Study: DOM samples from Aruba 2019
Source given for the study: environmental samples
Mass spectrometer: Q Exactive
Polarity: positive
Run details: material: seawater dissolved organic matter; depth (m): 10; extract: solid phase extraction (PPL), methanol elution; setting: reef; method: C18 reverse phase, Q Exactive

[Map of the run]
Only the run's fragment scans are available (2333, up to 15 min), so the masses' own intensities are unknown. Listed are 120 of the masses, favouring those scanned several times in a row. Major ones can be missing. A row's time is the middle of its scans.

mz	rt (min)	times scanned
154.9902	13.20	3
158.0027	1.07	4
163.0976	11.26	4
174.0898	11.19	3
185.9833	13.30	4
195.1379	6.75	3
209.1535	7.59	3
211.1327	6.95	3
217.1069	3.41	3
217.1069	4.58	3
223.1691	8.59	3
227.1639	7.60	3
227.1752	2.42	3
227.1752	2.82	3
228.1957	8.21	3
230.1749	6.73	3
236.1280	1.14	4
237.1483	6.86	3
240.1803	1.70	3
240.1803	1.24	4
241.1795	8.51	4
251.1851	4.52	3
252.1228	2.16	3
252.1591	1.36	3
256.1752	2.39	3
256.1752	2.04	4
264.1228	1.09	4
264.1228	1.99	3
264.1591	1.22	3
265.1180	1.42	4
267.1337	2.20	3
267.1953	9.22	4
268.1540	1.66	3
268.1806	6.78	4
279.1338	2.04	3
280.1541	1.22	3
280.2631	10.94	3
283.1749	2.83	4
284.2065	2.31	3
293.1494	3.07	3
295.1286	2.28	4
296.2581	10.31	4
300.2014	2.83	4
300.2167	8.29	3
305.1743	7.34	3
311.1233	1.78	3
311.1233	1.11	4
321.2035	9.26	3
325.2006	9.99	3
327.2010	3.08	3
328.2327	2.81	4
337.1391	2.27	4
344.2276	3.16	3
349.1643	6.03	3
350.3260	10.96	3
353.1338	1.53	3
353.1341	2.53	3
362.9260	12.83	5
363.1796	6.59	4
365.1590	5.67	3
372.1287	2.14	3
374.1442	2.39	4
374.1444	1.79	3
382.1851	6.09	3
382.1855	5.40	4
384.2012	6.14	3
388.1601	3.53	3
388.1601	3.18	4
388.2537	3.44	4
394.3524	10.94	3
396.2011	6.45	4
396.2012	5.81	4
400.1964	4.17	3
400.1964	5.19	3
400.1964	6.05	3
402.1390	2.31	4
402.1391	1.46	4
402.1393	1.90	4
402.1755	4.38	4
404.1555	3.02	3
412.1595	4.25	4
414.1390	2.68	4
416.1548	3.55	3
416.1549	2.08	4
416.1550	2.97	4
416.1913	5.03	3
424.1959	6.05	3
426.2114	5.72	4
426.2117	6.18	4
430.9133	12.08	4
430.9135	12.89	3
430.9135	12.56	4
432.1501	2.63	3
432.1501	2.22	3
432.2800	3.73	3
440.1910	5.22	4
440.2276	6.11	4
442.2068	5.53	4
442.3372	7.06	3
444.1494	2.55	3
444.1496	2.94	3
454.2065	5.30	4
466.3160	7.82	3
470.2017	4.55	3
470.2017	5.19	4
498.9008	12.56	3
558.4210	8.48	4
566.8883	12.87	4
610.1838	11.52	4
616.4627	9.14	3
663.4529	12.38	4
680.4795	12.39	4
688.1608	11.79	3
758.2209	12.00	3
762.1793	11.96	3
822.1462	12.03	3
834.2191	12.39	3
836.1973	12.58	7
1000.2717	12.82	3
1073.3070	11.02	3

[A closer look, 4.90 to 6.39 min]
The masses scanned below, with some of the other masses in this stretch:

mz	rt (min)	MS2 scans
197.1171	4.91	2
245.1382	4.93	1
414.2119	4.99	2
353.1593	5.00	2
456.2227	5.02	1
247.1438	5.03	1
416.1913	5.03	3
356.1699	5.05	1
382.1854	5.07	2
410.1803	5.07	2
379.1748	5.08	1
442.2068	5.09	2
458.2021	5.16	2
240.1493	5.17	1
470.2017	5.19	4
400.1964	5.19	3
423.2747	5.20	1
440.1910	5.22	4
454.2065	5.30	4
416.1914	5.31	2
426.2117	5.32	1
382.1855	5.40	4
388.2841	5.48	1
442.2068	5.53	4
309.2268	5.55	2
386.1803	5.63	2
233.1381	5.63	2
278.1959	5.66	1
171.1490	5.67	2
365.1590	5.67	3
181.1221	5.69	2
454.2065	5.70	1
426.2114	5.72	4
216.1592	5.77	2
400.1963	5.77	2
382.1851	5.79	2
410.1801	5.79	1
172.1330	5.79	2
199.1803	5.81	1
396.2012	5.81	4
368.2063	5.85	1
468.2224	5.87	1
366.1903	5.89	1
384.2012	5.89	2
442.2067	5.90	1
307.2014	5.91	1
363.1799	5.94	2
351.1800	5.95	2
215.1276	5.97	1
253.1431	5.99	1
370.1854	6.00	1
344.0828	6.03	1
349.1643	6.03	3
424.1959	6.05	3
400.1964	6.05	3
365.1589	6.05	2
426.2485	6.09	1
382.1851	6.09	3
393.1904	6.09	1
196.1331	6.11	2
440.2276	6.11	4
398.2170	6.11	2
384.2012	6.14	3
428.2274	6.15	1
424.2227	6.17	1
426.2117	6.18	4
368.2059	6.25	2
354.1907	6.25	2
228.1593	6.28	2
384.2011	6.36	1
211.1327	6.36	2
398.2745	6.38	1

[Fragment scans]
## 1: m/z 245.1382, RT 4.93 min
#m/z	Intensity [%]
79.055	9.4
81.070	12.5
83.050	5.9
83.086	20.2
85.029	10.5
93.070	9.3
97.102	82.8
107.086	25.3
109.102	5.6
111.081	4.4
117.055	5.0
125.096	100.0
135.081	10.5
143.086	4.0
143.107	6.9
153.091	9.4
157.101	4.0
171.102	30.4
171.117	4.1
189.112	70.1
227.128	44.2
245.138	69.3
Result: The ion is C12H21O5+.
Peaks: 79.055 C6H7+ | 81.070 C6H9+ | 83.050 C5H7O+ | 83.086 C6H11+ | 85.029 C4H5O2+ | 93.070 C7H9+ | 97.102 C7H13+ | 107.086 C8H11+ | 109.102 C8H13+ | 111.081 C7H11O+ | 117.055 C5H9O3+ | 125.096 C8H13O+ | 135.081 C9H11O+ | 143.107 C8H15O2+ | 153.091 C9H13O2+ (loss of C3H8O3) | 171.102 C9H15O3+ (loss of C3H6O2) | 189.112 C9H17O4+ (loss of C3H4O) | 227.128 C12H19O4+ (loss of H2O) | 245.138 precursor

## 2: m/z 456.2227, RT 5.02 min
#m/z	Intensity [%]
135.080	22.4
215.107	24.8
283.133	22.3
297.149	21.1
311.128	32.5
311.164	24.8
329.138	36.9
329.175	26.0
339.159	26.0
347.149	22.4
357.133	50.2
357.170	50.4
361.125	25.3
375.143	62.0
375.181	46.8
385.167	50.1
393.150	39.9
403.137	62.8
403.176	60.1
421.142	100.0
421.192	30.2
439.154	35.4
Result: C22H34NO9+; most likely C22H30O9 as [M+NH4]+. No structure assigned.

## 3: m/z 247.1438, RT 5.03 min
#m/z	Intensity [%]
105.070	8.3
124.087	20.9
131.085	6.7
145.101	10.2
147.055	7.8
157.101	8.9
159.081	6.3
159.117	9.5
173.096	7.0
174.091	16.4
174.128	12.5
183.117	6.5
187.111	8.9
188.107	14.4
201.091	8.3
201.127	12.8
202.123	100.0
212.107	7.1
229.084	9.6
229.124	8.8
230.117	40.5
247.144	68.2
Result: The ion is C14H19N2O2+.
Peaks: 105.070 C8H9+ | 131.085 C10H11+ | 145.101 C11H13+ | 147.055 C8H7N2O+ | 157.101 C12H13+ (loss of C2H6N2O2) | 159.081 C11H11O+ (loss of C3H8N2O) | 159.117 C12H15+ (loss of C2H4N2O2) | 173.096 C12H13O+ (loss of C2H6N2O) | 174.091 C11H12NO+ (loss of C3H7NO) | 174.128 C12H16N+ (loss of C2H3NO2) | 187.111 C13H15O+ (loss of CH4N2O) | 188.107 C12H14NO+ (loss of C2H5NO) | 201.091 C13H13O2+ (loss of CH6N2) | 202.123 C13H16NO+ (loss of CH3NO) | 212.107 C14H14NO+ (loss of H2O + NH3) | 230.117 C14H16NO2+ (loss of NH3) | 247.144 precursor

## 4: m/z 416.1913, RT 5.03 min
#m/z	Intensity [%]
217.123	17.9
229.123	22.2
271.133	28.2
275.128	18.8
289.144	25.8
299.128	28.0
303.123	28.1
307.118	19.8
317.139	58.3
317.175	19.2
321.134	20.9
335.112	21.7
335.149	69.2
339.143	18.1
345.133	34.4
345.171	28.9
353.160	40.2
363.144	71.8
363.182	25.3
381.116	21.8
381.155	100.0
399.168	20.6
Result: C19H30NO9+; most likely C19H26O9 as [M+NH4]+. No structure assigned.
Peaks: 217.123 C14H17O2+ | 271.133 C17H19O3+ | 275.128 C16H19O4+ | 289.144 C17H21O4+ | 299.128 C18H19O4+ | 303.123 C17H19O5+ | 307.118 C16H19O6+ | 317.139 C18H21O5+ | 321.134 C17H21O6+ | 335.112 C17H19O7+ | 335.149 C18H23O6+ | 345.133 C19H21O6+ | 353.160 C18H25O7+ (loss of CH5NO2) | 363.144 C19H23O7+ (loss of 2 H2O + NH3) | 381.155 C19H25O8+ (loss of H2O + NH3)

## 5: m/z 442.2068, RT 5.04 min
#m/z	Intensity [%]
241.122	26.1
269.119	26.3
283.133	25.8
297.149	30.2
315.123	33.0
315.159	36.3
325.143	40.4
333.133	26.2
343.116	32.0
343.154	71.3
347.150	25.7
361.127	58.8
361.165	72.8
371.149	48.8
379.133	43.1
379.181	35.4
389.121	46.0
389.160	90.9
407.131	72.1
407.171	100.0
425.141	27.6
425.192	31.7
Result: C21H32NO9+; most likely C21H28O9 as [M+NH4]+. No structure assigned.
Peaks: 241.122 C16H17O2+ | 283.133 C18H19O3+ | 297.149 C19H21O3+ | 315.123 C18H19O5+ | 315.159 C19H23O4+ | 325.143 C20H21O4+ | 333.133 C18H21O6+ | 343.154 C20H23O5+ | 347.150 C19H23O6+ | 361.165 C20H25O6+ | 371.149 C21H23O6+ | 389.160 C21H25O7+ (loss of 2 H2O + NH3) | 407.171 C21H27O8+ (loss of H2O + NH3)

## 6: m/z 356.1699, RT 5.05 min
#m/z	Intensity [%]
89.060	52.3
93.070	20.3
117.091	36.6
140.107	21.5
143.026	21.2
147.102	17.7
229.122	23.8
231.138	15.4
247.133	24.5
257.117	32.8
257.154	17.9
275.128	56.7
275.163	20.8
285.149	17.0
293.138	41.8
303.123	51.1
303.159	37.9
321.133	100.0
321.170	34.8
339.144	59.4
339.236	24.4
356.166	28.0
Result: The ion is C17H26NO7+.
Peaks: 89.060 C4H9O2+ | 93.070 C7H9+ | 117.091 C6H13O2+ | 147.102 C7H15O3+ | 229.122 C15H17O2+ | 231.138 C15H19O2+ | 247.133 C15H19O3+ | 257.117 C16H17O3+ | 275.128 C16H19O4+ | 293.138 C16H21O5+ (loss of CH5NO2) | 303.123 C17H19O5+ (loss of 2 H2O + NH3) | 321.133 C17H21O6+ (loss of H2O + NH3) | 339.144 C17H23O7+ (loss of NH3)

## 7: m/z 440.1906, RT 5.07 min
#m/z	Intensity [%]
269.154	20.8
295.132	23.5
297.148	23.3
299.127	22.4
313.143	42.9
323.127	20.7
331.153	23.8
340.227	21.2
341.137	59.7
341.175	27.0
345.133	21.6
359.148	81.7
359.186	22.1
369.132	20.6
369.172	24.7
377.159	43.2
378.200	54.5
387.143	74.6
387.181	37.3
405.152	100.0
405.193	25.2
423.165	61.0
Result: C21H30NO9+; most likely C21H26O9 as [M+NH4]+. No structure assigned.

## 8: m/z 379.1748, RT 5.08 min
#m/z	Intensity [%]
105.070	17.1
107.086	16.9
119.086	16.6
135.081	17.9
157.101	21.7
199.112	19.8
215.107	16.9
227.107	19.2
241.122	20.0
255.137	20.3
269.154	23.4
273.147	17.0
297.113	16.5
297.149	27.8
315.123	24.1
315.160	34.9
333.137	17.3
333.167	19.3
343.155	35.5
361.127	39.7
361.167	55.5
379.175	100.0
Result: C20H27O7+; most likely C20H26O7 as [M+H]+. No structure assigned.
Peaks: 105.070 C8H9+ | 107.086 C8H11+ | 119.086 C9H11+ | 135.081 C9H11O+ | 157.101 C12H13+ | 199.112 C14H15O+ | 215.107 C14H15O2+ | 227.107 C15H15O2+ | 241.122 C16H17O2+ | 269.154 C18H21O2+ | 297.113 C18H17O4+ | 297.149 C19H21O3+ | 315.123 C18H19O5+ | 315.160 C19H23O4+ (loss of CH2O2 + H2O) | 343.155 C20H23O5+ (loss of 2 H2O) | 379.175 precursor

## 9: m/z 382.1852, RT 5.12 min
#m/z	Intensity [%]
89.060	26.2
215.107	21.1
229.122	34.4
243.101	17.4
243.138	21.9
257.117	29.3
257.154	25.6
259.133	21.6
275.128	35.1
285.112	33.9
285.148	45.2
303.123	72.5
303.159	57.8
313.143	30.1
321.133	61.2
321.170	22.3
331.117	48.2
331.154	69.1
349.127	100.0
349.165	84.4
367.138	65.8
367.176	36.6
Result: Tentative composition C19H28NO7+.
Peaks: 89.060 C4H9O2+ | 215.107 C14H15O2+ | 229.122 C15H17O2+ | 243.138 C16H19O2+ | 257.117 C16H17O3+ | 257.154 C17H21O2+ | 259.133 C16H19O3+ | 275.128 C16H19O4+ | 285.112 C17H17O4+ | 285.148 C18H21O3+ | 303.123 C17H19O5+ | 303.159 C18H23O4+ (loss of CH5NO3) | 321.170 C18H25O5+ (loss of CH3NO2)

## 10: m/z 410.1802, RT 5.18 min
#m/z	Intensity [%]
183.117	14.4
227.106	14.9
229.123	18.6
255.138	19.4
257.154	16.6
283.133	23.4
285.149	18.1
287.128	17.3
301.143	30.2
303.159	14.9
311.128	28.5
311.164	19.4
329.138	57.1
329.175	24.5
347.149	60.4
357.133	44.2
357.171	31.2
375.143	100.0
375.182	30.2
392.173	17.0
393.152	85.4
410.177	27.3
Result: C20H28NO8+; most likely C20H24O8 as [M+NH4]+. No structure assigned.
Peaks: 183.117 C14H15+ | 227.106 C15H15O2+ | 229.123 C15H17O2+ | 255.138 C17H19O2+ | 257.154 C17H21O2+ | 283.133 C18H19O3+ | 285.149 C18H21O3+ | 287.128 C17H19O4+ | 301.143 C18H21O4+ | 303.159 C18H23O4+ | 311.128 C19H19O4+ | 329.138 C19H21O5+ | 347.149 C19H23O6+ (loss of CH5NO2)

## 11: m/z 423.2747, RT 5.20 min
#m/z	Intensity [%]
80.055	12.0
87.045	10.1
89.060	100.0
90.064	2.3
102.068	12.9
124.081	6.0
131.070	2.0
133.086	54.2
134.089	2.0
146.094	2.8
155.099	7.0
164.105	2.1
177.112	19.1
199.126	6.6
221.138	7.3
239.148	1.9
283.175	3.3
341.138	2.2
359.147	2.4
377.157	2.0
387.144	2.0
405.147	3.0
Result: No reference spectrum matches. Candidate ion formulas, none certain: C24H39O6+, score 0.20. By mass alone: 133.086 C6H13O3+, 89.060 C4H9O2+, 87.045 C4H7O2+. Commonly read as 133.086 (polyethylene glycol unit), 89.060 (polyethylene glycol unit), though other structures fit.

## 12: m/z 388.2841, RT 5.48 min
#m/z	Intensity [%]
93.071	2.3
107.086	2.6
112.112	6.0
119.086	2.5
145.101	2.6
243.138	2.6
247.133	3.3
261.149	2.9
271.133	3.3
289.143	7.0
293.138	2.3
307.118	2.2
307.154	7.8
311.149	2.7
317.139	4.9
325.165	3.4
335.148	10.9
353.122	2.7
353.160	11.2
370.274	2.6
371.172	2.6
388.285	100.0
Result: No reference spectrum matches. No formula scored well. Losses from the precursor: H2O to 370.274. By mass alone: 145.101 C11H13+, 119.086 C9H11+, 112.112 C7H14N+, 107.086 C8H11+, 93.071 C7H9+.

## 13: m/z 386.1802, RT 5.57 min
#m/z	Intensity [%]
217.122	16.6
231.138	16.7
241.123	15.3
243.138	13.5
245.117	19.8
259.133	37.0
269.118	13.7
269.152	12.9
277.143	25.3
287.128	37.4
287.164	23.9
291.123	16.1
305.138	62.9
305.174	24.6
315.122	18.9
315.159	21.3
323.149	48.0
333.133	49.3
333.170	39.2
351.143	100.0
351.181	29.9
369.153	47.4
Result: C18H28NO8+; most likely C18H24O8 as [M+NH4]+. No structure assigned.
Peaks: 217.122 C14H17O2+ | 231.138 C15H19O2+ | 241.123 C16H17O2+ | 243.138 C16H19O2+ | 245.117 C15H17O3+ | 259.133 C16H19O3+ | 269.118 C17H17O3+ | 277.143 C16H21O4+ | 287.128 C17H19O4+ | 291.123 C16H19O5+ | 305.138 C17H21O5+ | 315.122 C18H19O5+ | 323.149 C17H23O6+ (loss of CH5NO2) | 333.133 C18H21O6+ (loss of 2 H2O + NH3)

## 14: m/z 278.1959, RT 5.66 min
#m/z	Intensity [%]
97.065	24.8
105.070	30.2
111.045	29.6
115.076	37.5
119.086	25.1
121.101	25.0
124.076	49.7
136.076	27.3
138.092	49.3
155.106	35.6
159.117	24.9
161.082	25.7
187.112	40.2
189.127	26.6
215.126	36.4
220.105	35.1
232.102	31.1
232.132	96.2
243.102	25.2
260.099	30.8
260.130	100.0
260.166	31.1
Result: The ion is C13H28NO5+. A better scan would help confirm this.

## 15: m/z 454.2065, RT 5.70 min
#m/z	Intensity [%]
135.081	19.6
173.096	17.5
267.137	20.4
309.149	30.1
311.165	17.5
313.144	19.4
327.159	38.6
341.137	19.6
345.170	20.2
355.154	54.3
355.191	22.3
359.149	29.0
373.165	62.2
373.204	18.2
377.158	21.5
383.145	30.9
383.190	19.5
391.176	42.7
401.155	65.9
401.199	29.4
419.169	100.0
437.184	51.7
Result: C22H32NO9+; most likely C22H28O9 as [M+NH4]+. No structure assigned.
Peaks: 135.081 C9H11O+ | 173.096 C12H13O+ | 309.149 C20H21O3+ | 311.165 C20H23O3+ | 313.144 C19H21O4+ | 327.159 C20H23O4+ | 345.170 C20H25O5+ | 355.154 C21H23O5+ | 359.149 C20H23O6+ | 373.165 C21H25O6+ | 391.176 C21H27O7+ (loss of CH5NO2)

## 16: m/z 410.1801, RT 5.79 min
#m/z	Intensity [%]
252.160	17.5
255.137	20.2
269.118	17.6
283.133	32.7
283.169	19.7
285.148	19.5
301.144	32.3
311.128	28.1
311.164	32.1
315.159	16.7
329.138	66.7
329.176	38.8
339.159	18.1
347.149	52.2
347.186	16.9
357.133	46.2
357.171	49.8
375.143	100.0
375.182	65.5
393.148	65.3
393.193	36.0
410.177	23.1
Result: C20H28NO8+; most likely C20H24O8 as [M+NH4]+. No structure assigned.
Peaks: 252.160 C14H22NO3+ | 269.118 C17H17O3+ | 283.133 C18H19O3+ | 283.169 C19H23O2+ | 285.148 C18H21O3+ | 301.144 C18H21O4+ | 311.128 C19H19O4+ | 315.159 C19H23O4+ (loss of CH5NO4) | 329.138 C19H21O5+ | 347.149 C19H23O6+ (loss of CH5NO2) | 410.177 precursor

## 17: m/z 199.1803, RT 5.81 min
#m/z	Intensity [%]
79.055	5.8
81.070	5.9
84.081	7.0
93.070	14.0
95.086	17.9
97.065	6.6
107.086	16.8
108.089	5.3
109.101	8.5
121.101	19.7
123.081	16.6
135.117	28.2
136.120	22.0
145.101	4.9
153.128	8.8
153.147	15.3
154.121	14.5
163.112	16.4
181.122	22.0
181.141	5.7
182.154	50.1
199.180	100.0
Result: Tentative composition C11H23N2O+.
Peaks: 79.055 C6H7+ | 81.070 C6H9+ | 84.081 C5H10N+ | 93.070 C7H9+ | 95.086 C7H11+ | 97.065 C6H9O+ | 107.086 C8H11+ | 109.101 C8H13+ (loss of C3H10N2O) | 121.101 C9H13+ | 135.117 C10H15+ | 153.128 C10H17O+ (loss of CH6N2) | 182.154 C11H20NO+ (loss of NH3) | 199.180 precursor

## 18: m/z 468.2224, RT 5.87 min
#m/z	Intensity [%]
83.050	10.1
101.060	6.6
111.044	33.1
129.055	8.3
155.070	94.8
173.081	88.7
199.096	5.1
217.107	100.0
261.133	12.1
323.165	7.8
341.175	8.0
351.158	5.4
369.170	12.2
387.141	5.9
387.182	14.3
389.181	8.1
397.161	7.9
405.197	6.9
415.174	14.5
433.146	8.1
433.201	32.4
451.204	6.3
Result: C23H34NO9+; most likely C23H30O9 as [M+NH4]+. No structure assigned. A better scan would help confirm this.
Peaks: 83.050 C5H7O+ | 101.060 C5H9O2+ | 111.044 C6H7O2+ | 129.055 C6H9O3+ | 155.070 C8H11O3+ | 173.081 C8H13O4+ | 199.096 C10H15O4+ | 217.107 C10H17O5+ | 261.133 C12H21O6+ | 323.165 C21H23O3+ | 341.175 C21H25O4+ | 369.170 C22H25O5+ | 387.182 C22H27O6+ | 389.181 C18H29O9+ (loss of C5H5N)

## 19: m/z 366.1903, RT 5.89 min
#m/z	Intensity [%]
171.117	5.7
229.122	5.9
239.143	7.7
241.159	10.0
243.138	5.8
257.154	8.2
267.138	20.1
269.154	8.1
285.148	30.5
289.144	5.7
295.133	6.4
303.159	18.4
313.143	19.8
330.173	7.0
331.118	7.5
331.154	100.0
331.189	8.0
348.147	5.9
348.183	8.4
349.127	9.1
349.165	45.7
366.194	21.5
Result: C19H28NO6+; most likely C19H24O6 as [M+NH4]+. No structure assigned.
Peaks: 171.117 C13H15+ | 229.122 C15H17O2+ | 239.143 C17H19O+ | 241.159 C17H21O+ | 243.138 C16H19O2+ | 257.154 C17H21O2+ | 267.138 C18H19O2+ | 269.154 C18H21O2+ | 285.148 C18H21O3+ | 289.144 C17H21O4+ (loss of C2H7NO2) | 295.133 C19H19O3+ | 303.159 C18H23O4+ (loss of CH5NO2) | 313.143 C19H21O4+ (loss of 2 H2O + NH3) | 349.165 C19H25O6+ (loss of NH3) | 366.194 precursor

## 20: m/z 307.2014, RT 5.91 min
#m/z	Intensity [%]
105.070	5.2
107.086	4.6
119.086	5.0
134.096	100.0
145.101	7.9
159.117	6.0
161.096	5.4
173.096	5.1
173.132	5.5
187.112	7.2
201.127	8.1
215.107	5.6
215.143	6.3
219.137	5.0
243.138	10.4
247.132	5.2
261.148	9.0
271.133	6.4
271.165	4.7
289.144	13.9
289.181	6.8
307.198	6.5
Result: Tentative composition C17H27N2O3+.
Peaks: 105.070 C8H9+ | 107.086 C8H11+ | 119.086 C9H11+ | 134.096 C9H12N+ | 145.101 C11H13+ | 159.117 C12H15+ | 161.096 C11H13O+ | 173.096 C12H13O+ | 173.132 C13H17+ | 187.112 C13H15O+ | 201.127 C14H17O+ | 215.107 C14H15O2+ | 215.143 C15H19O+ (loss of C2H8N2O2) | 243.138 C16H19O2+

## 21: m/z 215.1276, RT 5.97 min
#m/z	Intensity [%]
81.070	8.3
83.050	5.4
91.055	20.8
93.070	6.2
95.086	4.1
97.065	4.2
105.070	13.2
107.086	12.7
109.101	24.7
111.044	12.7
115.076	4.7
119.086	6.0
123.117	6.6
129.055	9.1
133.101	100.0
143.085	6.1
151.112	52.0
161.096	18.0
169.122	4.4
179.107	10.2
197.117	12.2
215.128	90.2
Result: A weak lead: FA 11:2;O2, C11H18O4, [M+H]+.
Peaks: 81.070 C6H9+ | 83.050 C5H7O+ | 91.055 C7H7+ | 93.070 C7H9+ | 95.086 C7H11+ | 97.065 C6H9O+ | 105.070 C8H9+ | 107.086 C8H11+ | 109.101 C8H13+ | 111.044 C6H7O2+ | 115.076 C6H11O2+ | 119.086 C9H11+ | 123.117 C9H15+ (loss of C2H4O4) | 129.055 C6H9O3+ (loss of C5H10O) | 133.101 C10H13+ | 143.085 C11H11+ | 151.112 C10H15O+ (loss of CH2O2 + H2O) | 161.096 C11H13O+ (loss of 3 H2O) | 169.122 C10H17O2+ (loss of CH2O2) | 179.107 C11H15O2+ (loss of 2 H2O) | 197.117 C11H17O3+ (loss of H2O) | 215.128 precursor

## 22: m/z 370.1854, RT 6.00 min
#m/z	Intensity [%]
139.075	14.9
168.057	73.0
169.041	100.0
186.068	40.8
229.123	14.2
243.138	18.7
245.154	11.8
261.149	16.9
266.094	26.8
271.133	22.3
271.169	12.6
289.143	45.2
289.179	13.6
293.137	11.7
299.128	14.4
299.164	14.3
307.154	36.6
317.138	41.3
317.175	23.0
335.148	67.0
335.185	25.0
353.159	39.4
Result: C18H28NO7+; most likely C18H24O7 as [M+NH4]+. No structure assigned.
Peaks: 139.075 C8H11O2+ | 168.057 C12H8O+• | 186.068 C12H10O2+• | 229.123 C15H17O2+ | 243.138 C16H19O2+ | 245.154 C16H21O2+ | 261.149 C16H21O3+ | 266.094 C17H14O3+• | 271.133 C17H19O3+ | 289.143 C17H21O4+ | 299.128 C18H19O4+ | 307.154 C17H23O5+ (loss of CH5NO2) | 317.138 C18H21O5+ (loss of 2 H2O + NH3)

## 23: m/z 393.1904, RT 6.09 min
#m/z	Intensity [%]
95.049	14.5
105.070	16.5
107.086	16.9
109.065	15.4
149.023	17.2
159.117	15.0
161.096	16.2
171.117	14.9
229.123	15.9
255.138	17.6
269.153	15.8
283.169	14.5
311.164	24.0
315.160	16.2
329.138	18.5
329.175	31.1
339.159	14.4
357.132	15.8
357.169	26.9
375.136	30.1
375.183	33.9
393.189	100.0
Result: C21H29O7+; most likely C21H28O7 as [M+H]+. No structure assigned. Likely class: Prenol lipids.
Peaks: 95.049 C6H7O+ | 105.070 C8H9+ | 107.086 C8H11+ | 109.065 C7H9O+ | 149.023 C8H5O3+ | 159.117 C12H15+ | 161.096 C11H13O+ | 171.117 C13H15+ | 229.123 C15H17O2+ | 255.138 C17H19O2+ | 269.153 C18H21O2+ | 283.169 C19H23O2+ | 315.160 C19H23O4+ (loss of C2H6O3) | 329.138 C19H21O5+ | 329.175 C20H25O4+ (loss of CH2O2 + H2O) | 339.159 C21H23O4+ (loss of 3 H2O) | 357.169 C21H25O5+ (loss of 2 H2O) | 393.189 precursor

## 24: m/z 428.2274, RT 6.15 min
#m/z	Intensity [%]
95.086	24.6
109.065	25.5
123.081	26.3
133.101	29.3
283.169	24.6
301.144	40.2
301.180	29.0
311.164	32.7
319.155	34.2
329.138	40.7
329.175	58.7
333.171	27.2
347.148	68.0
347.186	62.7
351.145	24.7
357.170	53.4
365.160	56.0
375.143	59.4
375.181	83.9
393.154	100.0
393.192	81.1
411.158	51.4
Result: C21H34NO8+; most likely C21H30O8 as [M+NH4]+. No structure assigned.
Peaks: 95.086 C7H11+ | 109.065 C7H9O+ | 123.081 C8H11O+ | 133.101 C10H13+ | 283.169 C19H23O2+ | 301.144 C18H21O4+ | 301.180 C19H25O3+ | 311.164 C20H23O3+ | 319.155 C18H23O5+ | 329.138 C19H21O5+ | 329.175 C20H25O4+ | 333.171 C19H25O5+ | 347.186 C20H27O5+ | 351.145 C18H23O7+ | 357.170 C21H25O5+ | 365.160 C19H25O7+ | 375.181 C21H27O6+ (loss of 2 H2O + NH3) | 393.192 C21H29O7+ (loss of H2O + NH3)

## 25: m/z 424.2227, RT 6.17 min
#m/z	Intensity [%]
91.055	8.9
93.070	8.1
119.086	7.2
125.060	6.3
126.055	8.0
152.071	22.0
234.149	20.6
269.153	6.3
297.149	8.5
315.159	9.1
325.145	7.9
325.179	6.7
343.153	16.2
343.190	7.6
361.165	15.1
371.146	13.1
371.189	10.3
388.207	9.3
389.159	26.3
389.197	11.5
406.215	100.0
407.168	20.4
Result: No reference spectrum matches. No formula scored well. By mass alone: 152.071 C8H10NO2+, 126.055 C6H8NO2+, 125.060 C7H9O2+, 119.086 C9H11+, 93.070 C7H9+, 91.055 C7H7+.

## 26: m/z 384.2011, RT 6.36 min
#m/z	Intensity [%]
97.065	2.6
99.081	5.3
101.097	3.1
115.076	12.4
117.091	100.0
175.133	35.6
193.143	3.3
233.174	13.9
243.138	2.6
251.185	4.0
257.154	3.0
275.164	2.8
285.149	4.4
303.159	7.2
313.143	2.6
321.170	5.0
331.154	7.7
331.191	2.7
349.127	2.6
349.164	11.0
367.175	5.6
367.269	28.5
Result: C19H30NO7+; most likely C19H26O7 as [M+NH4]+. No structure assigned.
Peaks: 99.081 C6H11O+ | 115.076 C6H11O2+ | 117.091 C6H13O2+ | 175.133 C9H19O3+ | 233.174 C12H25O4+ | 285.149 C18H21O3+ | 303.159 C18H23O4+ | 321.170 C18H25O5+ (loss of CH5NO2) | 331.154 C19H23O5+ (loss of 2 H2O + NH3) | 349.164 C19H25O6+ (loss of H2O + NH3)

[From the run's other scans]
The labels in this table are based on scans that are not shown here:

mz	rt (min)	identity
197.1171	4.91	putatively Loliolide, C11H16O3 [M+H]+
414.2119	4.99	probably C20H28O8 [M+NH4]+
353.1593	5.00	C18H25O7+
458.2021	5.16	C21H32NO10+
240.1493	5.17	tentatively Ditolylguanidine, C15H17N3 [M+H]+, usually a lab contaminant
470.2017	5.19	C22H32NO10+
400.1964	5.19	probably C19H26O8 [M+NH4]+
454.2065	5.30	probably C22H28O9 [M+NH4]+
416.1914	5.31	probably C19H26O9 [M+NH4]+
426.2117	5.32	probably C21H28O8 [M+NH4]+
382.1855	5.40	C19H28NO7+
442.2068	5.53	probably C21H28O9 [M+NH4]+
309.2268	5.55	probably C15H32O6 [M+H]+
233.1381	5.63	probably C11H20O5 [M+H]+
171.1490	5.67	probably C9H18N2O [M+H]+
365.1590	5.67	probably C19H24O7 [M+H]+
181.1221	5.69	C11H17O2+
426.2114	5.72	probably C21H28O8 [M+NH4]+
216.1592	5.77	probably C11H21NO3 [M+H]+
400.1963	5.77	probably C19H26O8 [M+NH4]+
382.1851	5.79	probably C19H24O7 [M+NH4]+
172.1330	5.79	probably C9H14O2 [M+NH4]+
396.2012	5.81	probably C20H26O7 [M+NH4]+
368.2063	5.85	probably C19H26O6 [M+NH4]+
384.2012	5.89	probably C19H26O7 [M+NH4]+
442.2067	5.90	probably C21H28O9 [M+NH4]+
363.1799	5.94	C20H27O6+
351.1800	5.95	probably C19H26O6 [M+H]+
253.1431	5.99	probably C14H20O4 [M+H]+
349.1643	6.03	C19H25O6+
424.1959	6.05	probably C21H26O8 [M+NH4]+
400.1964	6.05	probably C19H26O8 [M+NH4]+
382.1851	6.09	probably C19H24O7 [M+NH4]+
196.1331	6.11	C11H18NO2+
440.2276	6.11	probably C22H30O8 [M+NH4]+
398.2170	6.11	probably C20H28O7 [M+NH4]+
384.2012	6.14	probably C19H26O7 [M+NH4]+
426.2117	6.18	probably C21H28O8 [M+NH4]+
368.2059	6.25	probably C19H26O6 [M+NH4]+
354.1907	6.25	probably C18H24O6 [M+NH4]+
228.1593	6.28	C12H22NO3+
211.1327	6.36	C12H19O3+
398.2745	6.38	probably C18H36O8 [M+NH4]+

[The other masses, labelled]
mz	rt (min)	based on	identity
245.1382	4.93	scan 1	C12H21O5+
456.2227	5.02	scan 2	probably C22H30O9 [M+NH4]+
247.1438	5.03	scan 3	C14H19N2O2+
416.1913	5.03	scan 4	probably C19H26O9 [M+NH4]+
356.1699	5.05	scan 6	C17H26NO7+
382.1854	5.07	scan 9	tentatively C19H28NO7+
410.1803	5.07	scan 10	probably C20H24O8 [M+NH4]+
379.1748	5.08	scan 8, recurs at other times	probably C20H26O7 [M+H]+ (perhaps background, or a peak's tail)
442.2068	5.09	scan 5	probably C21H28O9 [M+NH4]+
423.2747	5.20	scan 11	unassigned
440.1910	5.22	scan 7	probably C21H26O9 [M+NH4]+
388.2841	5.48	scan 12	unassigned
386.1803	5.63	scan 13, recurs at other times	probably C18H24O8 [M+NH4]+ (perhaps background, or a peak's tail)
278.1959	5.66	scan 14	probably C13H28NO5+
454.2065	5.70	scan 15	probably C22H28O9 [M+NH4]+
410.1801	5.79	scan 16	probably C20H24O8 [M+NH4]+
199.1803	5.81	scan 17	tentatively C11H23N2O+
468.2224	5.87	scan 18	probably C23H30O9 [M+NH4]+
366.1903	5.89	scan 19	probably C19H24O6 [M+NH4]+
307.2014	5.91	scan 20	tentatively C17H27N2O3+
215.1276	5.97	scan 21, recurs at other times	tentatively FA 11:2;O2, C11H18O4 [M+H]+ (perhaps background, or a peak's tail)
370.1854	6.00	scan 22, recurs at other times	probably C18H24O7 [M+NH4]+ (perhaps background, or a peak's tail)
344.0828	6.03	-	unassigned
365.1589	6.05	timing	probably [M+H-H2O]+ of the molecule that gives 400.1964 (C19H26O8)
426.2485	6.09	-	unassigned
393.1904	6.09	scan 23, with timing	probably [M+H-H2O]+ of the molecule that gives 428.2274 (C21H30O8)
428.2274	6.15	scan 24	probably C21H30O8 [M+NH4]+
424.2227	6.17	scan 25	unassigned
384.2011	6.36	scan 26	probably C19H26O7 [M+NH4]+

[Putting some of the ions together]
- At 6.05 min, 2 masses probably come from one molecule, C19H26O8: 400.1964 [M+NH4]+ and 365.1589 [M+H-H2O]+.
- At 6.15 min, 2 masses probably come from one molecule, C21H30O8: 428.2274 [M+NH4]+ and 393.1904 [M+H-H2O]+.